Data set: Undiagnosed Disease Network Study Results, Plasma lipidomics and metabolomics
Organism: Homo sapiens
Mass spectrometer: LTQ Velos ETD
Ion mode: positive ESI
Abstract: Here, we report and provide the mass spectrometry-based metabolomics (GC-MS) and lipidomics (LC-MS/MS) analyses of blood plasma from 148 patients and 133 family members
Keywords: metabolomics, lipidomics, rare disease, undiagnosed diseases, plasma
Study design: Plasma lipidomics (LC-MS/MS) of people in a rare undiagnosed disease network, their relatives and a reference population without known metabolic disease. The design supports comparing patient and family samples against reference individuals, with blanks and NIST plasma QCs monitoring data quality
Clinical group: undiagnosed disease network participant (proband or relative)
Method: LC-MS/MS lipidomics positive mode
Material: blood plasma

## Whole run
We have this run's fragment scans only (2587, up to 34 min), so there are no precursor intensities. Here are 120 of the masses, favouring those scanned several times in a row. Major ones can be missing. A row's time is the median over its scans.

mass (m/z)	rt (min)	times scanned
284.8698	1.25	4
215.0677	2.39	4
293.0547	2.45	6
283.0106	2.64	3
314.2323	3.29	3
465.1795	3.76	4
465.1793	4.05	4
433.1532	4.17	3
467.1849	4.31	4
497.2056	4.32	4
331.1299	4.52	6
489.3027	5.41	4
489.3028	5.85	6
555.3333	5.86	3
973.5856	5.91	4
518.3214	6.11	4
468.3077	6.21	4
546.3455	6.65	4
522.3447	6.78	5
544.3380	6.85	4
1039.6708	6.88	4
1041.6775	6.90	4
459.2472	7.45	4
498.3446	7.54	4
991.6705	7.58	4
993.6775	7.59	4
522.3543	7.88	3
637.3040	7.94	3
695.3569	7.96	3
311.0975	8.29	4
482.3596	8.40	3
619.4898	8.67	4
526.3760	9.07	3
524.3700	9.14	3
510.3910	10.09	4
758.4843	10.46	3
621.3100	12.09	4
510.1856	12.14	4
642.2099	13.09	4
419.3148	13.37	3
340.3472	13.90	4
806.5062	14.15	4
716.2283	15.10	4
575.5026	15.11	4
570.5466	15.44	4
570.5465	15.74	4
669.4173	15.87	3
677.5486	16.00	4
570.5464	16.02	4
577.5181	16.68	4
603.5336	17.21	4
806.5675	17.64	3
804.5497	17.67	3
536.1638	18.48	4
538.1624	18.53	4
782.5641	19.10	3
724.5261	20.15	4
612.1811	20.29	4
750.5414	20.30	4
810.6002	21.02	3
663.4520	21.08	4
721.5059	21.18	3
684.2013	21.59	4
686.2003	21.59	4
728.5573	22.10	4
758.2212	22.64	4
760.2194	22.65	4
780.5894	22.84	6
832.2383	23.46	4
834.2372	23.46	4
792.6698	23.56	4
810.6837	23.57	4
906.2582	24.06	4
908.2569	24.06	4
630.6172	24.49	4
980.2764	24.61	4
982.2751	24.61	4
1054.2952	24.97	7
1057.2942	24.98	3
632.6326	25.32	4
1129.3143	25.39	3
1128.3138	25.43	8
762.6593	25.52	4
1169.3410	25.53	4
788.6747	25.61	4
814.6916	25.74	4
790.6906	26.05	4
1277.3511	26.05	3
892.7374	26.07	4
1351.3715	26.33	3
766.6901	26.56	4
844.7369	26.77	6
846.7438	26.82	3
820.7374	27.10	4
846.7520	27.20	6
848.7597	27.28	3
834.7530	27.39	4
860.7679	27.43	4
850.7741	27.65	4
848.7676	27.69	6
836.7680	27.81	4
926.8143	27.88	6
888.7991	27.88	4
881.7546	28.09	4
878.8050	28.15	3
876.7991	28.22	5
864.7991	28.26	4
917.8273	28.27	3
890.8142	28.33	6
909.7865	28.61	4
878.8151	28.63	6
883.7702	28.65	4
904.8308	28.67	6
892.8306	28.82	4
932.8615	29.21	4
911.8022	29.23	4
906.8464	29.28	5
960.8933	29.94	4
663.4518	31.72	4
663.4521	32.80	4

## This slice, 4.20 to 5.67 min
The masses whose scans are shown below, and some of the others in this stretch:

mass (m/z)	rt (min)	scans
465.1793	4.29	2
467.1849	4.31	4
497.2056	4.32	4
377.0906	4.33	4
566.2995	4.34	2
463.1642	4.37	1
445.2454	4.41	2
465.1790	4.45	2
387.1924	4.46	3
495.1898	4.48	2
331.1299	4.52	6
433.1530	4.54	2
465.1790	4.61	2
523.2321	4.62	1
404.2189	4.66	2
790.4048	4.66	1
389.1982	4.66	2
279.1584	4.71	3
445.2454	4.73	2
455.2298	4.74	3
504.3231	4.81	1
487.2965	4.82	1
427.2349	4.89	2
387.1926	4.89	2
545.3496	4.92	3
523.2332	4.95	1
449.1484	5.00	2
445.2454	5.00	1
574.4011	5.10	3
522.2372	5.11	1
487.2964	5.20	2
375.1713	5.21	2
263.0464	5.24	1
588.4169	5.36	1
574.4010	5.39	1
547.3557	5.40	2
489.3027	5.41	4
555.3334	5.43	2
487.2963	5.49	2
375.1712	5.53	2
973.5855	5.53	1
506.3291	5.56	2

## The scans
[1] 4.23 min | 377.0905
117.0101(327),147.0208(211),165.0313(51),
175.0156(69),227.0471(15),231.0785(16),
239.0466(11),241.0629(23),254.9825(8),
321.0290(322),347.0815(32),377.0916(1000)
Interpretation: Likely calcium adduct ion: CaC17H21O7+.

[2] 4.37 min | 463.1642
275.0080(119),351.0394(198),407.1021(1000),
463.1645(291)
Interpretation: Ranked ion formulas (unconfirmed): C29H23N2O4+ 0.55. Top candidate: [M+H]+ of C29H22N2O4. Precursor loses C4H8 to 407.1021.

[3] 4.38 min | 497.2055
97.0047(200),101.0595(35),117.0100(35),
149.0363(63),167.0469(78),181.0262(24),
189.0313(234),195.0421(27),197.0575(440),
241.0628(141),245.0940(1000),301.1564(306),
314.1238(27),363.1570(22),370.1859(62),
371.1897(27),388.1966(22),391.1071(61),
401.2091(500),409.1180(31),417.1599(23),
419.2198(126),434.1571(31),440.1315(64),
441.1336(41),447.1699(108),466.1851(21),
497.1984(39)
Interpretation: Likely calcium adduct ion: CaC18H39N3O8S+.

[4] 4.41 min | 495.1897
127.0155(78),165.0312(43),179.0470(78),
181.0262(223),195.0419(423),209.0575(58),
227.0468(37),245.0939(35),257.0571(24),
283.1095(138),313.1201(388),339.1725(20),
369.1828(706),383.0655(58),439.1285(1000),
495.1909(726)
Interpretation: Ranked ion formulas (unconfirmed): C21H37O9P2+ 0.83. Top candidate: [M+H]+ of C21H36O9P2. If C21H37O9P2+: peaks explained: 439.1285 C17H29O9P2+, 383.0655 C13H21O9P2+, 369.1828 C19H30O5P+, 313.1201 C15H22O5P+, 283.1095 C14H20O4P+, 209.0575 C7H14O5P+, 195.0419 C6H12O5P+, 181.0262 C5H10O5P+, 179.0470 C6H12O4P+, 165.0312 C5H10O4P+, 127.0155 C2H8O4P+. Precursor loses C4H8 to 439.1285.

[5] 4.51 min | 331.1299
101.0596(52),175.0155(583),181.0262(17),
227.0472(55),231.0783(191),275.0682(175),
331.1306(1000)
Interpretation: Tentative composition C15H24O6P+.
Peak assignments: 101.0596 C5H9O2+; 175.0155 C6H8O4P+; 227.0472 C10H12O4P+; 231.0783 C10H16O4P+; 275.0682 C11H16O6P+ loss of C4H8; 331.1306 C15H24O6P+ precursor
Chance of each structure for C15H23O6P [M+H]+: CCCCOP(=O)(OCC1(CO)COC1)Oc1ccccc1 (in silico) (0.15); none of these (0.85)

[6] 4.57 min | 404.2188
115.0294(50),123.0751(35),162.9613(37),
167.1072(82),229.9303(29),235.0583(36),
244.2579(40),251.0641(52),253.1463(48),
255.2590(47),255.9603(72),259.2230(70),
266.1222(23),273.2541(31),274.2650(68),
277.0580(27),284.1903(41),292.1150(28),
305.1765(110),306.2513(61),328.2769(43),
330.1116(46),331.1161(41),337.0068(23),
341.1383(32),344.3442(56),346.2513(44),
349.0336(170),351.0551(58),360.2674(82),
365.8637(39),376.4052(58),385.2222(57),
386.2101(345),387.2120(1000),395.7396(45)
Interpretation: Precursor loses H2O to 386.2101. By mass alone: 167.1072 C10H15O2+.

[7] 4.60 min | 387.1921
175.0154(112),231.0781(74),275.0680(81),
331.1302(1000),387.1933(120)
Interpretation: Tentative composition C22H23N6O+. Possibly formed in the source.
Peak assignments: 331.1302 C18H15N6O+ loss of C4H8; 387.1933 C22H23N6O+ precursor

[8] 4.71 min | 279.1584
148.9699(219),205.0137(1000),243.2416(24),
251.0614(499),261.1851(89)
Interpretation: Composition C16H23O4+; not identified further. This scan alone may not settle the call. Some main peaks are unassigned, so the spectrum may be mixed.

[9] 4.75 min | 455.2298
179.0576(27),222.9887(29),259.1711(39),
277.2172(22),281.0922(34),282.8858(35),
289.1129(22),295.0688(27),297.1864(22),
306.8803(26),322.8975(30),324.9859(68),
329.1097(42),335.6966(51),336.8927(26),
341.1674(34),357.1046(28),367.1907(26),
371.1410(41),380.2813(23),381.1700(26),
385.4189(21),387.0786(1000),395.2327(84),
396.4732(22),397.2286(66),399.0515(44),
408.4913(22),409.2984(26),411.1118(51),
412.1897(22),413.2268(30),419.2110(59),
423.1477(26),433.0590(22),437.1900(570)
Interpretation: Tentative composition C25H27N8O+. This scan alone may not settle the call. Some main peaks are unassigned, so the spectrum may be mixed.

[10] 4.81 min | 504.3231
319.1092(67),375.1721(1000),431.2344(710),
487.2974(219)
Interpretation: Tentative composition C29H47NO4P+.
Peak assignments: 319.1092 C17H20O4P+; 375.1721 C21H28O4P+; 431.2344 C25H36O4P+ loss of C4H11N; 487.2974 C29H44O4P+ loss of NH3
Chance of each structure for C29H43O4P [M+NH4]+: CC(C)(C)c1cc2c(c(C(C)(C)C)c1)OP(=O)(O)Oc1c(cc(C(C)(C)C)cc1C(C)(C)C)C2 (0.47); none of these (0.53)

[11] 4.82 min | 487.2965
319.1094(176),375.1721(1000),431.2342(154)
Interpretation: Tentatively CC(C)(C)c1cc2c(c(C(C)(C)C)c1)OP(=O)(O)Oc1c(cc(C(C)(C)C)cc1C(C)(C)C)C2 (C29H43O4P, [M+H]+). Likely class: Organic phosphoric acids and derivatives.
Peak assignments: 319.1094 C17H20O4P+; 375.1721 C21H28O4P+; 431.2342 C25H36O4P+ loss of C4H8
Chance of each structure for C29H43O4P [M+H]+: CC(C)(C)c1cc2c(c(C(C)(C)C)c1)OP(=O)(O)Oc1c(cc(C(C)(C)C)cc1C(C)(C)C)C2 (0.54); CC(C)(C)c1ccc2c(C(C)(C)C)c1Cc1c(C(C)(C)C)ccc(c1C(C)(C)C)OP(=O)(O)O2 (0.04); COP1(=O)Oc2c(cc(C(C)(C)C)cc2C(C)(C)C)-c2cc(C(C)(C)C)cc(C(C)(C)C)c2O1 (0.04); CC(C)(C)c1cc2c(c(C(C)(C)C)c1)Cc1c(cc(C(C)(C)C)cc1C(C)(C)C)OP(=O)(O)O2 (0.04); none of these (0.34)

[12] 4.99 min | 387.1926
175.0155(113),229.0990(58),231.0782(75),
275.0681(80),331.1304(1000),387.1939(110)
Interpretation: Ranked ion formulas (unconfirmed): C19H32O6P+ 0.46. Precursor loses C4H8 to 331.1304.

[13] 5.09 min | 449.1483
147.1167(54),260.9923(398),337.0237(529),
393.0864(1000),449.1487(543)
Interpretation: Ranked ion formulas (unconfirmed): C19H31O8P2+ 0.43. Precursor loses C4H8 to 393.0864. By mass alone: 147.1167 C11H15+.

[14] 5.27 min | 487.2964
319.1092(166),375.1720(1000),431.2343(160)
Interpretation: Tentatively CC(C)(C)c1cc2c(c(C(C)(C)C)c1)OP(=O)(O)Oc1c(cc(C(C)(C)C)cc1C(C)(C)C)C2 (C29H43O4P, [M+H]+). Likely class: Organic phosphoric acids and derivatives.
Peak assignments: 319.1092 C17H20O4P+; 375.1720 C21H28O4P+; 431.2343 C25H36O4P+ loss of C4H8
Chance of each structure for C29H43O4P [M+H]+: CC(C)(C)c1cc2c(c(C(C)(C)C)c1)OP(=O)(O)Oc1c(cc(C(C)(C)C)cc1C(C)(C)C)C2 (0.54); CC(C)(C)c1ccc2c(C(C)(C)C)c1Cc1c(C(C)(C)C)ccc(c1C(C)(C)C)OP(=O)(O)O2 (0.04); COP1(=O)Oc2c(cc(C(C)(C)C)cc2C(C)(C)C)-c2cc(C(C)(C)C)cc(C(C)(C)C)c2O1 (0.04); CC(C)(C)c1cc2c(c(C(C)(C)C)c1)Cc1c(cc(C(C)(C)C)cc1C(C)(C)C)OP(=O)(O)O2 (0.04); none of these (0.34)

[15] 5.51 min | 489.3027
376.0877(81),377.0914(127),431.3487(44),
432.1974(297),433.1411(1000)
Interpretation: Tentative composition C29H44O4P+. The selected precursor is its M+2 isotope peak.

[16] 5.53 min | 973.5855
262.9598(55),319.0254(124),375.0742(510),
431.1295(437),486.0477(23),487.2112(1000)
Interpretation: Tentative composition C58H87O8P2+. Another ion of the same compound would help confirm this.

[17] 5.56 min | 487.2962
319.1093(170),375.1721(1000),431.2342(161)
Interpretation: Tentatively CC(C)(C)c1cc2c(c(C(C)(C)C)c1)OP(=O)(O)Oc1c(cc(C(C)(C)C)cc1C(C)(C)C)C2 (C29H43O4P, [M+H]+). Likely class: Organic phosphoric acids and derivatives.
Peak assignments: 319.1093 C17H20O4P+; 375.1721 C21H28O4P+; 431.2342 C25H36O4P+ loss of C4H8
Chance of each structure for C29H43O4P [M+H]+: CC(C)(C)c1cc2c(c(C(C)(C)C)c1)OP(=O)(O)Oc1c(cc(C(C)(C)C)cc1C(C)(C)C)C2 (0.54); CC(C)(C)c1ccc2c(C(C)(C)C)c1Cc1c(C(C)(C)C)ccc(c1C(C)(C)C)OP(=O)(O)O2 (0.04); COP1(=O)Oc2c(cc(C(C)(C)C)cc2C(C)(C)C)-c2cc(C(C)(C)C)cc(C(C)(C)C)c2O1 (0.04); CC(C)(C)c1cc2c(c(C(C)(C)C)c1)Cc1c(cc(C(C)(C)C)cc1C(C)(C)C)OP(=O)(O)O2 (0.04); none of these (0.34)

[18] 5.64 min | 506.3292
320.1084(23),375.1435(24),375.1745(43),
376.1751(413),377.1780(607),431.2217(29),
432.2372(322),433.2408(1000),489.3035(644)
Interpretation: Ranked ion formulas (unconfirmed): C29H48NO4S+ 0.53. If C29H48NO4S+: fragments: 489.3035 C29H45O4S+, 433.2408 C25H37O4S+, 377.1780 C21H29O4S+. Precursor loses NH3 to 489.3035.

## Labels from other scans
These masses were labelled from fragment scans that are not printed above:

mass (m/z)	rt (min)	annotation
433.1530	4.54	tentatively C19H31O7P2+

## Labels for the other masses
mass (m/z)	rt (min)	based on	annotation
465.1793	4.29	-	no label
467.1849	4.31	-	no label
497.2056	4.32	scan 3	probably a calcium adduct ion
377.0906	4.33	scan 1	probably a calcium adduct ion
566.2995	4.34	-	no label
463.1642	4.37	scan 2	no label
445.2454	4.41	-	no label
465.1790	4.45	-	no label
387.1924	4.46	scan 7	tentatively C22H23N6O+
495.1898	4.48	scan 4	no label
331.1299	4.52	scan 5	tentatively C15H24O6P+
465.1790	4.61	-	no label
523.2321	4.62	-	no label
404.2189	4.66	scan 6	no label
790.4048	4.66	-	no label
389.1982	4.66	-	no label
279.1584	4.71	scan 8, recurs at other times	probably C16H23O4+ (the spectrum may be mixed) (perhaps background, or a peak's tail)
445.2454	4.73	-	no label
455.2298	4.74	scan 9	tentatively C25H27N8O+ (the spectrum may be mixed)
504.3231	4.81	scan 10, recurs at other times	tentatively C29H47NO4P+ (perhaps background, or a peak's tail)
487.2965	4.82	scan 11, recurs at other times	tentatively CC(C)(C)c1cc2c(c(C(C)(C)C)c1)OP(=O)(O)Oc1c(cc(C(C)(C)C)cc1C(C)(C)C)C2, C29H43O4P [M+H]+, usually a lab contaminant (perhaps background, or a peak's tail)
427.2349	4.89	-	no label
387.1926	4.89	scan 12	no label
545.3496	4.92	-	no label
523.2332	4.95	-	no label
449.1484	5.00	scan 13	no label
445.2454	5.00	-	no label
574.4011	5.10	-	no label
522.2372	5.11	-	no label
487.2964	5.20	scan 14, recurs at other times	tentatively CC(C)(C)c1cc2c(c(C(C)(C)C)c1)OP(=O)(O)Oc1c(cc(C(C)(C)C)cc1C(C)(C)C)C2, C29H43O4P [M+H]+, usually a lab contaminant (perhaps background, or a peak's tail)
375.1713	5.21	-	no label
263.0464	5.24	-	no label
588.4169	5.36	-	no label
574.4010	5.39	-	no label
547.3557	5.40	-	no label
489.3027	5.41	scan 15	perhaps an isotope peak of C29H44O4P+
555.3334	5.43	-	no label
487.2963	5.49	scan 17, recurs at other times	tentatively CC(C)(C)c1cc2c(c(C(C)(C)C)c1)OP(=O)(O)Oc1c(cc(C(C)(C)C)cc1C(C)(C)C)C2, C29H43O4P [M+H]+, usually a lab contaminant (perhaps background, or a peak's tail)
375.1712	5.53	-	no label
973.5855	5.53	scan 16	tentatively C58H87O8P2+
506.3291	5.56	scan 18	no label